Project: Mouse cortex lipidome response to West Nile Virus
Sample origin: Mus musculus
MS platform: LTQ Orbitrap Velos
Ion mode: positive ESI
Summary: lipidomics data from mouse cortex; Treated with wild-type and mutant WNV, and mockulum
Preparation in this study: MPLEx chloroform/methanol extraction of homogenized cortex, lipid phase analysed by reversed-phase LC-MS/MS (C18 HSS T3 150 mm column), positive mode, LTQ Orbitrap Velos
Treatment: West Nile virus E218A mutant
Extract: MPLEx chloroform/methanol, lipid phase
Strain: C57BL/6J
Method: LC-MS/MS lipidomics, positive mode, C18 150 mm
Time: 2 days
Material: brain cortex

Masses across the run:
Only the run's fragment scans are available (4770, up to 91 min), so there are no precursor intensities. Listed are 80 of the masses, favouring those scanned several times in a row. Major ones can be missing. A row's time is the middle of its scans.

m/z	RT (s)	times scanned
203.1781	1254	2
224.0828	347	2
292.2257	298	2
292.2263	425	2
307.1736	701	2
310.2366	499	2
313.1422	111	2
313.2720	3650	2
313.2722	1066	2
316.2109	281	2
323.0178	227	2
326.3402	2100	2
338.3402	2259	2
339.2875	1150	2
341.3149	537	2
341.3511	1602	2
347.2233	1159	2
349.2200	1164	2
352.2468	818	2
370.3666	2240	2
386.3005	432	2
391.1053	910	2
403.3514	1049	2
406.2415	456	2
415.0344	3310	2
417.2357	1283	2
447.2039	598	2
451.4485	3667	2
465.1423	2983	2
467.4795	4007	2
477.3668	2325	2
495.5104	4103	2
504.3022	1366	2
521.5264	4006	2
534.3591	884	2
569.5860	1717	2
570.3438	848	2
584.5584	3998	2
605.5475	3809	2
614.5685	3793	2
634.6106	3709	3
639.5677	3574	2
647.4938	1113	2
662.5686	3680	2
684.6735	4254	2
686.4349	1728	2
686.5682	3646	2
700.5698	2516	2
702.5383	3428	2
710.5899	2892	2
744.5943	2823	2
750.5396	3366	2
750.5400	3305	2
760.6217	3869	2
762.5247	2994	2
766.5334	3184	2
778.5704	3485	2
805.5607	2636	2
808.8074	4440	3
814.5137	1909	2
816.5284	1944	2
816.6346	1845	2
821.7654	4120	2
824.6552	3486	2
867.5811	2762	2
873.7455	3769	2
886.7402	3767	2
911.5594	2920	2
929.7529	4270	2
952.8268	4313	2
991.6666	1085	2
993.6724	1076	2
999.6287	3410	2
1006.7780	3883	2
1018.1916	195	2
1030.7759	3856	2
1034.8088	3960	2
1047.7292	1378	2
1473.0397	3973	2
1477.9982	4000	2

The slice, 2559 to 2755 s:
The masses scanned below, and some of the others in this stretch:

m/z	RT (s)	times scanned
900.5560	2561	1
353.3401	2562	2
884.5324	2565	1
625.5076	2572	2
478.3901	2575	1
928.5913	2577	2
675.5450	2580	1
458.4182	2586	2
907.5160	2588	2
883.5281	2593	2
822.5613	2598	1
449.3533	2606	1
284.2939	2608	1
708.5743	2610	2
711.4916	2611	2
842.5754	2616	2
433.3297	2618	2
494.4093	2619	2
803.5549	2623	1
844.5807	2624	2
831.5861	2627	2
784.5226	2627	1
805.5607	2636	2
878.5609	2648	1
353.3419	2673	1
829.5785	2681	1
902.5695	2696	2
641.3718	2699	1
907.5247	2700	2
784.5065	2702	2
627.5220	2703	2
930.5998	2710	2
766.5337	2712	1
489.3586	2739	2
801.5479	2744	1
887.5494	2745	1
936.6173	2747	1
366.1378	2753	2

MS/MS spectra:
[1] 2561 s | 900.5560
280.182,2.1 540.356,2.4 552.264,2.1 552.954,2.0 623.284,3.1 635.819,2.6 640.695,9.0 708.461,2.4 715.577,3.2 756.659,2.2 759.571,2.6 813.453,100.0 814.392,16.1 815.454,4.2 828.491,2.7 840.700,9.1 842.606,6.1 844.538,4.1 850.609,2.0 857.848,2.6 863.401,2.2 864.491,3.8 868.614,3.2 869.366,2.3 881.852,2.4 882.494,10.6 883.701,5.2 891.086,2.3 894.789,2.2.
Tentative composition C47H83NO13P+. This ion alone may not settle the call.
Annotated peaks:
813.453: C42H70O13P+ (C5H13N lost)

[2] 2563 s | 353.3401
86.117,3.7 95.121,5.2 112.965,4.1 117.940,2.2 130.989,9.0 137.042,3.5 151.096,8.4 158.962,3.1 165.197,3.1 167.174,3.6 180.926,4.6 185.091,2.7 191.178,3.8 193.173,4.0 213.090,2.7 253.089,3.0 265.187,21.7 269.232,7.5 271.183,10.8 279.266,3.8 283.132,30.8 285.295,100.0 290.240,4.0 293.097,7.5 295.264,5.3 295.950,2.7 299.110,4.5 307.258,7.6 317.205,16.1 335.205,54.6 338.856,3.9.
Composition C23H45O2+; not identified further. This scan alone may not settle the call. Much of the strong signal is not assigned to this ion.

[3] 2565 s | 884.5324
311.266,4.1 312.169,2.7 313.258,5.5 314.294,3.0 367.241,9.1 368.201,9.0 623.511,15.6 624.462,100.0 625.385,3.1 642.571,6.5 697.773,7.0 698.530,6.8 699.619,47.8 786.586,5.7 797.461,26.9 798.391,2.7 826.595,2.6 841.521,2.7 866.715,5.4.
Tentative composition C47H80O13P+. The selected precursor is its M+1 isotope peak.

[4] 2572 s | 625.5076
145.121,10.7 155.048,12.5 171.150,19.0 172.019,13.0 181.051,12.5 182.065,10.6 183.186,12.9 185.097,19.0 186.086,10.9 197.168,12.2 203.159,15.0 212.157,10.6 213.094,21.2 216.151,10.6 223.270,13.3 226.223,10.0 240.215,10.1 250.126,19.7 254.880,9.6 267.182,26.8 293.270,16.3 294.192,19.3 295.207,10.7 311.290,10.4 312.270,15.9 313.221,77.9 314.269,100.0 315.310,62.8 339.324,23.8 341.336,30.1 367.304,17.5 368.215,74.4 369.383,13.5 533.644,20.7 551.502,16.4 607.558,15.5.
Tentative composition C41H67O4+. The selected precursor is its M+2 isotope peak.

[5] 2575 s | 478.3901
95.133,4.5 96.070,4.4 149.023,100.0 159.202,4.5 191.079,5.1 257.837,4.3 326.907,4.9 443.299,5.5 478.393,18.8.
Ranked ion formulas (unconfirmed): C26H56NO4S+ 0.08.

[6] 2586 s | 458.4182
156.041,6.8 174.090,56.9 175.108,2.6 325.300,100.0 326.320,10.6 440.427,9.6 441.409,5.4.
Composition C27H56NO4+; not identified further. This scan alone may not settle the call.

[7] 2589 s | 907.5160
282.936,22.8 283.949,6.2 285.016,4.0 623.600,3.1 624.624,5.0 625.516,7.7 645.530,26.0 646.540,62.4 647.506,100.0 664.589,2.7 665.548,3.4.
Probably PI 38:6, C47H79O13P, as [M+Na]+. The selected precursor is its M+2 isotope peak.

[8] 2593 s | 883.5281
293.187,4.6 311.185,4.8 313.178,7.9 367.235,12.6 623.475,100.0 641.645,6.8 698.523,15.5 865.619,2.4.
Probably PI 38:6, C47H79O13P, as [M+H]+. This scan alone may not settle the call.
Annotated peaks:
698.523: C40H75O7P+•
311.185: C17H27O5+
293.187: C14H30O4P+

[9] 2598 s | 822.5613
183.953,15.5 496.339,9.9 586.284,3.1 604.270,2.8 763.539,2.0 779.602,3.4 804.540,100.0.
Tentative composition C46H81NO9P+. This scan alone may not settle the call.

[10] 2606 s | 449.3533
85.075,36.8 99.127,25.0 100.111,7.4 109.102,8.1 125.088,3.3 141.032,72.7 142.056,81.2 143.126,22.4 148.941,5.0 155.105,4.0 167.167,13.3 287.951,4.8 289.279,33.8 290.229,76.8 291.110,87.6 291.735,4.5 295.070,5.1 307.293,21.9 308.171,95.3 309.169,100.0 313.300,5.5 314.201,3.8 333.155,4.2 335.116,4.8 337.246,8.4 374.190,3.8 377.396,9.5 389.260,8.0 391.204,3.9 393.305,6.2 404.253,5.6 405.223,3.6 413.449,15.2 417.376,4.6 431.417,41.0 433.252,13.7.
Low-mass fragments fit 109.102 C8H13+, 100.111 C6H14N+, 85.075 C4H9N2+.

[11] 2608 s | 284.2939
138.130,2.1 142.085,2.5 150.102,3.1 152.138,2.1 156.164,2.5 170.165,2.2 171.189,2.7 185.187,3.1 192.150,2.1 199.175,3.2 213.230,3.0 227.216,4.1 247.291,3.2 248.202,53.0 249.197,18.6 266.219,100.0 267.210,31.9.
Tentative composition C18H38NO+. This scan alone may not settle the call. Much of the strong signal is not assigned to this ion.

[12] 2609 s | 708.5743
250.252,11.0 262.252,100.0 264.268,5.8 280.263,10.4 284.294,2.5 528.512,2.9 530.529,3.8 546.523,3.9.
Probably HexCer 36:2;O2, C42H79NO8, as [M+H-H2O]+.
Annotated peaks:
280.263: C18H34NO+
264.268: C18H34N+
262.252: C18H32N+
250.252: C17H32N+

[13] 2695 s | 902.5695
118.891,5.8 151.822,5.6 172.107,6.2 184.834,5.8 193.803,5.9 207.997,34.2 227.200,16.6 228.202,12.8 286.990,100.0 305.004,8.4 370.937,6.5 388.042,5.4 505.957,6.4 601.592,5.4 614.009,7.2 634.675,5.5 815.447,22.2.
Lipid PI 38:5 (C47H81O13P, [M+NH4]+); chains and positions are not fixed. This ion alone may not settle the call.
Annotated peaks:
601.592: C41H77O2+
388.042: C14H15NO10P+
305.004: C10H10O9P+
227.200: C14H27O2+

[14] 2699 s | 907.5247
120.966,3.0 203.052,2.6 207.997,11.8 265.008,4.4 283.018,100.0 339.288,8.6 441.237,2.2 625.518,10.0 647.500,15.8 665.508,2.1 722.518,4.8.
Appears at about the same time as scan 13, and together they fit one molecule, C47H81O13P, as [M+NH4]+ there and [M+Na]+ here. That would make the ion C47H81NaO13P+.
Annotated peaks:
339.288: C21H39O3+
283.018: C6H13NaO9P+
265.008: C6H11NaO8P+

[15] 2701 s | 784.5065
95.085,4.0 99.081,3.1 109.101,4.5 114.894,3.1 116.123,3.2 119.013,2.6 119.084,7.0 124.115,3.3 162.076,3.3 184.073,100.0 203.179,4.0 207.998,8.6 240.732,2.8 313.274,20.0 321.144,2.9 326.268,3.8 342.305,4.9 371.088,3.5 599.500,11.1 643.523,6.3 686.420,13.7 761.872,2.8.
Ion C42H75NO10P+, likely [M+H]+ of C42H74NO10P; structure open. Likely class: Glycerophospholipids.
Annotated peaks:
643.523: C41H72O3P+
599.500: C39H67O4+
313.274: C19H37O3+
203.179: C15H23+
184.073: C5H15NO4P+
119.084: C9H11+
109.101: C8H13+
95.085: C7H11+

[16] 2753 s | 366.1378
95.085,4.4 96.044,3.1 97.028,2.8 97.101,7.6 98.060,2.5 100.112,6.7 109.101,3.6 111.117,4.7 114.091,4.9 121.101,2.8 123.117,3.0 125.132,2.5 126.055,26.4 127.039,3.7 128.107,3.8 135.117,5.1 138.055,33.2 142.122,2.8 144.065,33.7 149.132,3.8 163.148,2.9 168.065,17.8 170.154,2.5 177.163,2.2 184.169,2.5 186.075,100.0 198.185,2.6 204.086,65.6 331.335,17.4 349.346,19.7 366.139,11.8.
Composition C14H24NO10+; not identified further. Likely class: Organooxygen compounds.
Annotated peaks:
366.139: precursor
204.086: C8H14NO5+
186.075: C8H12NO4+
168.065: C8H10NO3+
144.065: C6H10NO3+
138.055: C7H8NO2+
135.117: C10H15+
126.055: C6H8NO2+
114.091: C6H12NO+
111.117: C8H15+
100.112: C6H14N+
97.101: C7H13+
95.085: C7H11+

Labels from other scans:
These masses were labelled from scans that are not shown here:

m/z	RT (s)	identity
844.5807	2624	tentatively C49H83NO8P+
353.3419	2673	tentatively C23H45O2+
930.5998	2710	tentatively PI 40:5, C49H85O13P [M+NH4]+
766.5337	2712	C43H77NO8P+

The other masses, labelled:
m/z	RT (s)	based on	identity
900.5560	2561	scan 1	tentatively C47H83NO13P+
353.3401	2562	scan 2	probably C23H45O2+ (the spectrum may be mixed)
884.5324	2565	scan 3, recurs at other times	perhaps an isotope peak of C47H80O13P+ (perhaps background, or a peak's tail)
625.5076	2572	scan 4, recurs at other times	perhaps an isotope peak of C41H67O4+ (perhaps background, or a peak's tail)
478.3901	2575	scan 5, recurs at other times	unknown (perhaps background, or a peak's tail)
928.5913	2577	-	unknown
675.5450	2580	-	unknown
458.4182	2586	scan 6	probably C27H56NO4+
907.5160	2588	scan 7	perhaps an isotope peak of C47H79NaO13P+
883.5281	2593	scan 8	likely PI 38:6, C47H79O13P [M+H]+
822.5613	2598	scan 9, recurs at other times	tentatively C46H81NO9P+ (perhaps background, or a peak's tail)
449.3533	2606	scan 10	unknown
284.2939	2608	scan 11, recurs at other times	tentatively C18H38NO+ (the spectrum may be mixed) (perhaps background, or a peak's tail)
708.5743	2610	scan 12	likely HexCer 36:2;O2, C42H79NO8 [M+H-H2O]+
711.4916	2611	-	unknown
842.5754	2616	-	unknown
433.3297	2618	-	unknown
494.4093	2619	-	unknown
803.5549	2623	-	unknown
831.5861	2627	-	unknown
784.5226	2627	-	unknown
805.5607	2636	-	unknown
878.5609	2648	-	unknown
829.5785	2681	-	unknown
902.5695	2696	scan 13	likely PI 38:5, C47H81O13P [M+NH4]+
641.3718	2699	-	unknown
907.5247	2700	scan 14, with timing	probably [M+Na]+ of the molecule that gives 902.5695 (likely PI 38:5)
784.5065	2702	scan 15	probably C42H74NO10P [M+H]+
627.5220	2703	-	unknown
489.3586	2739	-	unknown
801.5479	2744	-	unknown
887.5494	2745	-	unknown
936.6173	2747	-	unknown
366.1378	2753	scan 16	C14H24NO10+

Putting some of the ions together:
- At 2696 s, 2 masses probably come from one molecule, likely PI 38:5 (C47H81O13P): 902.5695 [M+NH4]+ and 907.5247 [M+Na]+.